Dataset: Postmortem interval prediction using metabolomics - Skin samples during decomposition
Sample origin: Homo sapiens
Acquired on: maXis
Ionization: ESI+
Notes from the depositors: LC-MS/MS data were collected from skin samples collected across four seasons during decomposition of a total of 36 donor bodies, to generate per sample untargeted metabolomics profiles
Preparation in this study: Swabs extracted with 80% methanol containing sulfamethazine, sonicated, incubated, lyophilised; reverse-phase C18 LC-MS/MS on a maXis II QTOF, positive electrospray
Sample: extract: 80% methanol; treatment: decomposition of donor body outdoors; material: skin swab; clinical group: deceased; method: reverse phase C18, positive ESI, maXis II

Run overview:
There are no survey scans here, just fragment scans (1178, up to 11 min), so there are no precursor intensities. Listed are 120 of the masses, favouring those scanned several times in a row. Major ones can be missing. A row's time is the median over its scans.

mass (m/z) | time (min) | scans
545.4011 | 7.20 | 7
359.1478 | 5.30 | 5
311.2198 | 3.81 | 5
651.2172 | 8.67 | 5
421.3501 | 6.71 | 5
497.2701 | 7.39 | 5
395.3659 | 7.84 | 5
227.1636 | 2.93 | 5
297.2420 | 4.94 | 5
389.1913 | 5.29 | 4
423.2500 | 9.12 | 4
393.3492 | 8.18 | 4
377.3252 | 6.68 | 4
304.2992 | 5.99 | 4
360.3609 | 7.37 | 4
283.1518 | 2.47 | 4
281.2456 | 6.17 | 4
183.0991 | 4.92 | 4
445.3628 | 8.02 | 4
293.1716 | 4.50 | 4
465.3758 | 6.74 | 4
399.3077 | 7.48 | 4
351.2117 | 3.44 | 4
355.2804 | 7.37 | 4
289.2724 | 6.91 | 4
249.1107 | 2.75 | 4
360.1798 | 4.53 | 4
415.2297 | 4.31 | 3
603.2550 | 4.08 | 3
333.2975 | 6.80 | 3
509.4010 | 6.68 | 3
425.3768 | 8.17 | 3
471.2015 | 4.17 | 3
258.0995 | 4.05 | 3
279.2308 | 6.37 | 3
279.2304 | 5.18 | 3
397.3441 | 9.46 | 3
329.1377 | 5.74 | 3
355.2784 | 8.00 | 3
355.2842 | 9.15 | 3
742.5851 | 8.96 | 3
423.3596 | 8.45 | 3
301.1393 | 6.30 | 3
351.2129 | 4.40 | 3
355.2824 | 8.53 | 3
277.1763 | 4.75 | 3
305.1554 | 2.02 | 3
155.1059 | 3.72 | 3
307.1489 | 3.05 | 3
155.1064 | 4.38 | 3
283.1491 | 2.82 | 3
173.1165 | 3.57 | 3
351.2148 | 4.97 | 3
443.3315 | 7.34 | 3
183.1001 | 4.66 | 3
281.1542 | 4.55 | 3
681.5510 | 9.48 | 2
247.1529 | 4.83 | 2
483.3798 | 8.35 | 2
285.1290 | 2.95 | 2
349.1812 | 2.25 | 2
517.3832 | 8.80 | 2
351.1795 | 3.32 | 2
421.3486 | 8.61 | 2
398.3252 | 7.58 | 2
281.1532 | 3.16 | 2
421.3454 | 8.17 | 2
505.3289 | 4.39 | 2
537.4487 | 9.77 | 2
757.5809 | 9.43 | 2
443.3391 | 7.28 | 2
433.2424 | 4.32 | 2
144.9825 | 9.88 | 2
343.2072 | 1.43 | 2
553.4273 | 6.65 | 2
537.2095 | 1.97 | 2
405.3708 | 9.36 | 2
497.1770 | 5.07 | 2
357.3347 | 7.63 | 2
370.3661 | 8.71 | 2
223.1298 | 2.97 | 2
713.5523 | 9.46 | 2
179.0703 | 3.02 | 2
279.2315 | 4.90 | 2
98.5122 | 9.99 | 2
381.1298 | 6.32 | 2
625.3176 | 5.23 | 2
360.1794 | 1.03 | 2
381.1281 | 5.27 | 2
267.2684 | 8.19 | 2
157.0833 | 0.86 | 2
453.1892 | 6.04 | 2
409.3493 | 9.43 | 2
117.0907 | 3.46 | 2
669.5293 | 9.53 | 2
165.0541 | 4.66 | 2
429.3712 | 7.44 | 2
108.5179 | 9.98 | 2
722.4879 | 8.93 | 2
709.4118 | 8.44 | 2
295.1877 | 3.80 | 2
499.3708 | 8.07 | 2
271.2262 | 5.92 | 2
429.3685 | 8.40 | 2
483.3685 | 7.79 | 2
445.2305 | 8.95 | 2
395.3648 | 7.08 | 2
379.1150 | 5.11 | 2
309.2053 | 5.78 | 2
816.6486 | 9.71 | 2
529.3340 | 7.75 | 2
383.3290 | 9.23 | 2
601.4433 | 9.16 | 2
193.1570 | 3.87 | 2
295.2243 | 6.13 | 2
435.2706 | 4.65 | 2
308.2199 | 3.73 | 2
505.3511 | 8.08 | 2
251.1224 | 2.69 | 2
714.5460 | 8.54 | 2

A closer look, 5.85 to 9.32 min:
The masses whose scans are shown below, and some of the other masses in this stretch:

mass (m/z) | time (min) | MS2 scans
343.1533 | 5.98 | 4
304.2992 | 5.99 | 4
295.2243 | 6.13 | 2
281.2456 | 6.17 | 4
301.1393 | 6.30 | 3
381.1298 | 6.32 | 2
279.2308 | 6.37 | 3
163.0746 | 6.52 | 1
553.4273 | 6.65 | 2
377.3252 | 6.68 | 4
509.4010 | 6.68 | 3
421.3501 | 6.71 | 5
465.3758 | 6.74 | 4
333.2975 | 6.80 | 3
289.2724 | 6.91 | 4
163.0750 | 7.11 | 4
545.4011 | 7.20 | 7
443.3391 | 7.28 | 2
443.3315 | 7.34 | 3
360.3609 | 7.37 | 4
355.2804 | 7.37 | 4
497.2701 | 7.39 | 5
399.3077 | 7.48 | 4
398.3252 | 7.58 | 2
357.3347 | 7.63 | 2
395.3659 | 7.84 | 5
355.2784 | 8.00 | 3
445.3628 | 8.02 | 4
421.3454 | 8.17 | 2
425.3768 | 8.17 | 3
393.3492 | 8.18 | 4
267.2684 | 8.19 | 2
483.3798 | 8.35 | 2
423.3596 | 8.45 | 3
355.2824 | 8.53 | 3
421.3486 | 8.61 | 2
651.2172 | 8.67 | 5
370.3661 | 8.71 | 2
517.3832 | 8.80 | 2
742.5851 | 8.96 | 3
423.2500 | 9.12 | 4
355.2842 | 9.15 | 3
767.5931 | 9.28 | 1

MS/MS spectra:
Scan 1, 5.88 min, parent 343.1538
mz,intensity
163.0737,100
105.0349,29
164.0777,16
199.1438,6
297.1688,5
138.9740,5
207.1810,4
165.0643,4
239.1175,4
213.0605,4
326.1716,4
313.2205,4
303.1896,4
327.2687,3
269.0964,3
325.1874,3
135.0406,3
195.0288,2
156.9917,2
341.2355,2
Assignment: [M+H]+ of C20H22O5; best candidate, uncertain: Di(propylene glycol) dibenzoate, CC(COCC(C)OC(=O)c1ccccc1)OC(=O)c1ccccc1. A better scan would help confirm this. (p = 0.56).
Ranked candidates for C20H22O5 [M+H]+: Di(propylene glycol) dibenzoate, CC(COCC(C)OC(=O)c1ccccc1)OC(=O)c1ccccc1 0.56; 2-(2-benzoyloxypropoxy)propyl benzoate, CC(COC(=O)c1ccccc1)OCC(C)OC(=O)c1ccccc1 0.05; something else 0.39
Peak assignments: 163.0737: C10H11O2+; 105.0349: C7H5O+

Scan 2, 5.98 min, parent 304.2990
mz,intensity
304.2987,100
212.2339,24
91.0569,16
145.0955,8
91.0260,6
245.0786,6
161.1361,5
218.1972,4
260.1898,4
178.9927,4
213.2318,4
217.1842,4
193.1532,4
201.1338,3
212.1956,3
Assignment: The ion is C21H38N+.

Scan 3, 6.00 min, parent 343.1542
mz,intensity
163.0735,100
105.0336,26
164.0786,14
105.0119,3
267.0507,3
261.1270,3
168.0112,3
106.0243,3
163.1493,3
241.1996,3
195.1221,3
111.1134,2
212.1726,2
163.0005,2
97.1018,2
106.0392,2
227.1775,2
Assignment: The ion is C20H23O5+. A better scan would help confirm this. Much of the strong signal is not assigned to this ion.

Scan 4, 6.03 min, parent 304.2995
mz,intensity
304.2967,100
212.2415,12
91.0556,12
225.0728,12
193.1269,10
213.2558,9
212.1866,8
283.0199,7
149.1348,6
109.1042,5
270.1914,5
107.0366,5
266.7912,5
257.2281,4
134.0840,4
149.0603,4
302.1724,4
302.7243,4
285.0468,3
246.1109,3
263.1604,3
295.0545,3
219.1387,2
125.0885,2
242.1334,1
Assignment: Tentative composition C21H38N+.

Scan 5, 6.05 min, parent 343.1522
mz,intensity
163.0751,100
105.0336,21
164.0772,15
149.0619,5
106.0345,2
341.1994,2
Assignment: [M+H]+ of C20H22O5; best candidate, uncertain: Di(propylene glycol) dibenzoate, CC(COCC(C)OC(=O)c1ccccc1)OC(=O)c1ccccc1. A better scan would help confirm this. (p = 0.50).
Ranked candidates for C20H22O5 [M+H]+: Di(propylene glycol) dibenzoate, CC(COCC(C)OC(=O)c1ccccc1)OC(=O)c1ccccc1 0.50; 2-(2-benzoyloxypropoxy)propyl benzoate, CC(COC(=O)c1ccccc1)OCC(C)OC(=O)c1ccccc1 0.04; something else 0.46
Peak assignments: 163.0751: C10H11O2+; 105.0336: C7H5O+

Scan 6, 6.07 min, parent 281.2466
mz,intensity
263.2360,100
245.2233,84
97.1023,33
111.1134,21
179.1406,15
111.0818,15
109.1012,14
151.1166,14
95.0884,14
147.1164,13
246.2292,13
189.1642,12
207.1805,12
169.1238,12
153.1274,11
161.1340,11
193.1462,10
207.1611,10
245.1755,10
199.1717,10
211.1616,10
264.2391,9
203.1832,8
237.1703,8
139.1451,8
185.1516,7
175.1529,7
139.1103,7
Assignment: The ion is C18H33O2+. A better scan would help confirm this.

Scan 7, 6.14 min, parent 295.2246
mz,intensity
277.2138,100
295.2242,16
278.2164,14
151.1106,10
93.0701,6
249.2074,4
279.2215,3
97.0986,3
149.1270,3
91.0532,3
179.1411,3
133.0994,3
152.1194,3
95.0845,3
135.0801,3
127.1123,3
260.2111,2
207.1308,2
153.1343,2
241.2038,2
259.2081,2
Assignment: C18H31O3+; most likely C18H30O3 as [M+H]+. No structure assigned. (p = 0.89).
Peak assignments: 295.2242: C18H31O3+ precursor; 277.2138: C18H29O2+; 151.1106: C10H15O+; 93.0701: C7H9+

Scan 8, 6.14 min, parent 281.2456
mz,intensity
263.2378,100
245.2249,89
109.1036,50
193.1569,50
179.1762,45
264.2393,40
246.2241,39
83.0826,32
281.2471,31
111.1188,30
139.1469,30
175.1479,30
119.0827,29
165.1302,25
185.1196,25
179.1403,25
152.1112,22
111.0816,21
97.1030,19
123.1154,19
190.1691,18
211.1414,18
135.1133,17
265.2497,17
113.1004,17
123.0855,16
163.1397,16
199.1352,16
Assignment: The ion is C18H33O2+. Much of the strong signal is not assigned to this ion.

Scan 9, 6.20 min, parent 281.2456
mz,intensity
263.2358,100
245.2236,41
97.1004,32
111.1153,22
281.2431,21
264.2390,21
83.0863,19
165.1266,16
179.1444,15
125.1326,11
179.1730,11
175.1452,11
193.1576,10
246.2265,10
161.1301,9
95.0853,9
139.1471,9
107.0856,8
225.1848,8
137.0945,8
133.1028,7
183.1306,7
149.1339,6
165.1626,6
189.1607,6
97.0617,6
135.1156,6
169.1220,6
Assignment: C18H33O2+; most likely C18H32O2 as [M+H]+. No structure assigned. (p = 0.82). Class: Fatty Acyls.
Peak assignments: 263.2358: C18H31O+; 225.1848: C14H25O2+; 193.1576: C13H21O+; 179.1444: C12H19O+; 169.1220: C10H17O2+; 165.1626: C12H21+; 165.1266: C11H17O+; 149.1339: C11H17+; 139.1471: C10H19+; 137.0945: C9H13O+; 135.1156: C10H15+; 133.1028: C10H13+; 125.1326: C9H17+; 111.1153: C8H15+; 107.0856: C8H11+; 97.1004: C7H13+; 95.0853: C7H11+; 83.0863: C6H11+

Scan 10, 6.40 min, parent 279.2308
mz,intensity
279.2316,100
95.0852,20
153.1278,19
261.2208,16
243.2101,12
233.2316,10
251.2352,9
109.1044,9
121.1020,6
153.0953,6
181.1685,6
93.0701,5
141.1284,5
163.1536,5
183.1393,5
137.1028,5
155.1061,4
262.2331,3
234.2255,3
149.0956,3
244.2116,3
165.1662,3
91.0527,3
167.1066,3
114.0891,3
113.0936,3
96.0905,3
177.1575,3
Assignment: The ion is C18H31O2+. (p = 0.97).
Peak assignments: 279.2316: C18H31O2+ precursor; 261.2208: C18H29O+; 251.2352: C17H31O+; 243.2101: C18H27+; 183.1393: C11H19O2+; 167.1066: C10H15O2+; 155.1061: C9H15O2+; 153.1278: C10H17O+; 149.0956: C10H13O+; 141.1284: C9H17O+; 121.1020: C9H13+; 95.0852: C7H11+; 93.0701: C7H9+; 91.0527: C7H7+

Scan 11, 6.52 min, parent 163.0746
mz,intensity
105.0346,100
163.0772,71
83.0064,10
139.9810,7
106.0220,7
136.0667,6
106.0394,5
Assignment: The ion is C10H11O2+. (p = 1.00).
Ranked candidates for C10H10O2 [M+H]+: Allyl benzoate, C=CCOC(=O)c1ccccc1 0.29; Benzoylacetone, CC(=O)CC(=O)c1ccccc1 0.17; something else 0.54
Peak assignments: 163.0772: C10H11O2+ precursor; 105.0346: C7H5O+

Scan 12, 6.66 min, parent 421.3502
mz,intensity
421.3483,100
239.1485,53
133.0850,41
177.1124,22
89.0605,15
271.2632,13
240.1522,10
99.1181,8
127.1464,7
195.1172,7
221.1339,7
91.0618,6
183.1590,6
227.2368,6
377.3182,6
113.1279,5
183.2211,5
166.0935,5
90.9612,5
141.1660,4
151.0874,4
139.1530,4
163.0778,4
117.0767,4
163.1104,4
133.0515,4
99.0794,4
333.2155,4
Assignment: C23H49O6+; most likely C23H48O6 as [M+H]+. No structure assigned. (p = 0.91).
Ranked candidates for C23H48O6 [M+H]+: 2-[2-[2-[2-(2-tridecoxyethoxy)ethoxy]ethoxy]ethoxy]ethanol, CCCCCCCCCCCCCOCCOCCOCCOCCOCCO 0.46; CC(C)CC(C)CC(C)CC(C)COCCOCCOCCOCCOCCO 0.04; CC(C)CC(C)CCCC(C)CCOCCOCCOCCOCCOCCO 0.03; something else 0.47
Peak assignments: 421.3483: C23H49O6+ precursor; 271.2632: C17H35O2+; 239.1485: C10H23O6+; 227.2368: C15H31O+; 163.1104: C11H15O+; 127.1464: C9H19+; 99.1181: C7H15+; 99.0794: C6H11O+

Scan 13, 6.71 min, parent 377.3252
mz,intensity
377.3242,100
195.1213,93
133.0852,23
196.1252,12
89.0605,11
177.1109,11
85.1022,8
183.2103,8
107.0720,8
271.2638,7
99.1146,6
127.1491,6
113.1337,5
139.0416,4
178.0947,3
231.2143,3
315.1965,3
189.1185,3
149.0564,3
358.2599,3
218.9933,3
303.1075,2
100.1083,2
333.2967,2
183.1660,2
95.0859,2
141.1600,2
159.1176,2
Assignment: C21H45O5+; most likely C21H44O5 as [M+H]+. No structure assigned. (p = 0.93). Class: Organooxygen compounds.
Ranked candidates for C21H44O5 [M+H]+: 2-[2-[2-(2-tridecoxyethoxy)ethoxy]ethoxy]ethanol, CCCCCCCCCCCCCOCCOCCOCCOCCO 0.43; 2-[2-[2-[2-(11-methyldodecoxy)ethoxy]ethoxy]ethoxy]ethanol, CC(C)CCCCCCCCCCOCCOCCOCCOCCO 0.05; something else 0.52
Peak assignments: 377.3242: C21H45O5+ precursor; 271.2638: C17H35O2+; 195.1213: C8H19O5+; 183.2103: C13H27+; 127.1491: C9H19+; 113.1337: C8H17+; 107.0720: C4H11O3+; 85.1022: C6H13+

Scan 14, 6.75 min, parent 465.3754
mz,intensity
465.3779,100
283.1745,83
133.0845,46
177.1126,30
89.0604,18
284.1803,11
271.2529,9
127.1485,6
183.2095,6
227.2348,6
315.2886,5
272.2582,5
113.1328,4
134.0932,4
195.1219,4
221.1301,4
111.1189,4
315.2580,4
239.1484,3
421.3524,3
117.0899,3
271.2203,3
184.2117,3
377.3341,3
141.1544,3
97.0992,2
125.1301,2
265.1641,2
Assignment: C25H53O7+; most likely C25H52O7 as [M+H]+. No structure assigned. (p = 0.96).
Ranked candidates for C25H52O7 [M+H]+: CCCCCCCCCCCCCOCCOCCOCCOCCOCCOCCO 0.34; CC(C)CCCCCCCCCCOCCOCCOCCOCCOCCOCCO 0.13; something else 0.53
Peak assignments: 465.3779: C25H53O7+ precursor; 421.3524: C23H49O6+; 315.2886: C19H39O3+; 283.1745: C12H27O7+; 239.1484: C10H23O6+; 227.2348: C15H31O+; 195.1219: C8H19O5+; 183.2095: C13H27+; 127.1485: C9H19+; 113.1328: C8H17+

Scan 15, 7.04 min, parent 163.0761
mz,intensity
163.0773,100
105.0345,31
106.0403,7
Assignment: The ion is C10H11O2+. (p = 1.00).
Ranked candidates: Allyl benzoate, C=CCOC(=O)c1ccccc1 as [M+H]+ 0.38; Benzoylacetone, CC(=O)CC(=O)c1ccccc1 as [M+H]+ 0.11; 3-hydroxypropyl benzoate, O=C(OCCCO)c1ccccc1 as [M+H-H2O]+ 0.06; something else 0.45
Peak assignments: 163.0773: C10H11O2+ precursor; 105.0345: C7H5O+

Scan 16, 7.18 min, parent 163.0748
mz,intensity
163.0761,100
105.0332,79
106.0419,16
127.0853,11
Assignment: C10H11O2+; most likely C10H10O2 as [M+H]+. No structure assigned. (p = 0.93).
Ranked candidates for C10H10O2 [M+H]+: Benzoylacetone, CC(=O)CC(=O)c1ccccc1 0.38; Allyl benzoate, C=CCOC(=O)c1ccccc1 0.16; 1-(7-methoxycyclohepta-1,3,4,6-tetraen-1-yl)ethanone, COC1=CC=C=CC=C1C(C)=O 0.08; something else 0.38
Peak assignments: 163.0761: C10H11O2+ precursor; 105.0332: C7H5O+

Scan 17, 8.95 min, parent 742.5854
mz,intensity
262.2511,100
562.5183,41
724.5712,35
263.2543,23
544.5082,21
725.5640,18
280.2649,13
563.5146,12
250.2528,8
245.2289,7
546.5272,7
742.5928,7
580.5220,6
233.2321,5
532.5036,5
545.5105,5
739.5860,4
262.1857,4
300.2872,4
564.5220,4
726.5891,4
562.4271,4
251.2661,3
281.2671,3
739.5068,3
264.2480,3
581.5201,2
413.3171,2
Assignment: C42H80NO9+; most likely C42H79NO9 as [M+H]+. No structure assigned. (p = 0.96).
Peak assignments: 725.5640: C42H77O9+; 724.5712: C42H78NO8+; 563.5146: C40H67O+; 562.5183: C36H68NO3+; 546.5272: C36H68NO2+; 544.5082: C36H66NO2+; 532.5036: C35H66NO2+; 300.2872: C18H38NO2+; 280.2649: C18H34NO+; 262.2511: C18H32N+; 250.2528: C17H32N+; 245.2289: C18H29+

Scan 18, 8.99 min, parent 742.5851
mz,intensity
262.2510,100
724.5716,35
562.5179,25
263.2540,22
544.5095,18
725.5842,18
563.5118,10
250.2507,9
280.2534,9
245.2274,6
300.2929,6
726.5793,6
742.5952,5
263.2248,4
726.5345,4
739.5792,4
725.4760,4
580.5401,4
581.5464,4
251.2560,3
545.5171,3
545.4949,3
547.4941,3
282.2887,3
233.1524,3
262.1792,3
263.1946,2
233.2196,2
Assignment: C42H80NO9+; most likely C42H79NO9 as [M+H]+. No structure assigned. (p = 0.94).
Peak assignments: 724.5716: C42H78NO8+; 562.5179: C36H68NO3+; 544.5095: C36H66NO2+; 300.2929: C18H38NO2+; 262.2510: C18H32N+; 250.2507: C17H32N+; 245.2274: C18H29+

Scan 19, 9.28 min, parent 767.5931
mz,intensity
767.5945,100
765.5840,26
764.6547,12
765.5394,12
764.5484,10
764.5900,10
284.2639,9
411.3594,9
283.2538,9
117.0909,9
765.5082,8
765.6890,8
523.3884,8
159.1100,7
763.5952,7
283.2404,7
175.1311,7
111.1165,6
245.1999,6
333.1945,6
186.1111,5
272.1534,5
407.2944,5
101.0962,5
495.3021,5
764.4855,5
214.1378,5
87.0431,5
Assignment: Low-mass fragments fit 111.1165 C8H15+, 87.0431 C4H7O2+.

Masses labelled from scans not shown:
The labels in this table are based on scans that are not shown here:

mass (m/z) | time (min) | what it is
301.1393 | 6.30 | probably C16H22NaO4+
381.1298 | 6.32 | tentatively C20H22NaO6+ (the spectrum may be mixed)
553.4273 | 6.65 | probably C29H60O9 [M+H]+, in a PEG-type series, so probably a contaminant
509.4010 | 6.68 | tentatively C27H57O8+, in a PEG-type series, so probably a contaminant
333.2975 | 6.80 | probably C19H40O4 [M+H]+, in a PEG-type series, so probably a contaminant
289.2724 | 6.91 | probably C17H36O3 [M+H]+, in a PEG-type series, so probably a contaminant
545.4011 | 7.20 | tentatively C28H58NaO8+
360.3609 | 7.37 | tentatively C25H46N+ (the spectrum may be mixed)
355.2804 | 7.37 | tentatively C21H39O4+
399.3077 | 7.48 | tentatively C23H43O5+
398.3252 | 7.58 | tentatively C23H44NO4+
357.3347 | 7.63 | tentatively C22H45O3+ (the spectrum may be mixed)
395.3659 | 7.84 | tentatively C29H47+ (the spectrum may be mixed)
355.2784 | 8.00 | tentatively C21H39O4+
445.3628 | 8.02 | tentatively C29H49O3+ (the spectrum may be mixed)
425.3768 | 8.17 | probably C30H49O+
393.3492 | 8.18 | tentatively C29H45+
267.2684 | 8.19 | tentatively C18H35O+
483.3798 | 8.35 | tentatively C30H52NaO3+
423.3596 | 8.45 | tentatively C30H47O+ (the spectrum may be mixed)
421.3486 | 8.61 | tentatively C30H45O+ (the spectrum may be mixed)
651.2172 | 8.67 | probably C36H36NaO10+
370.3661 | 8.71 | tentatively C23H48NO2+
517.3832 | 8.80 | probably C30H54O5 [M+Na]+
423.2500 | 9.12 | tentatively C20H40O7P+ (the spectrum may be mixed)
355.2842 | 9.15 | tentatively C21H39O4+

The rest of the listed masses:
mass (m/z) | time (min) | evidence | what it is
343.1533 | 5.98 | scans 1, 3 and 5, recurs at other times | tentatively Di(propylene glycol) dibenzoate, C20H22O5 [M+H]+, usually a lab contaminant (perhaps background, or a peak's tail)
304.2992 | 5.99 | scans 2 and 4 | probably C21H38N+
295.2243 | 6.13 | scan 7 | probably C18H30O3 [M+H]+
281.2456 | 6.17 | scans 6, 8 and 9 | probably C18H32O2 [M+H]+
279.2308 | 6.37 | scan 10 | C18H31O2+
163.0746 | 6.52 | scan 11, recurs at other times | C10H11O2+ (perhaps background, or a peak's tail)
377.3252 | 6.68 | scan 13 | probably C21H44O5 [M+H]+, in a PEG-type series, so probably a contaminant
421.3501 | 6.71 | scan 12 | probably C23H48O6 [M+H]+, in a PEG-type series, so probably a contaminant
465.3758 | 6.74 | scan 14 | probably C25H52O7 [M+H]+, in a PEG-type series, so probably a contaminant
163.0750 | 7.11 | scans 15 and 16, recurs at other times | probably C10H10O2 [M+H]+ (perhaps background, or a peak's tail)
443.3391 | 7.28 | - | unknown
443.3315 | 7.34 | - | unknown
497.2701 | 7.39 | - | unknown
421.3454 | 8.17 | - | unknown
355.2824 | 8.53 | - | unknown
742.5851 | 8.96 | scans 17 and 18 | probably C42H79NO9 [M+H]+
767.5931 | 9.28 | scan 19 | unknown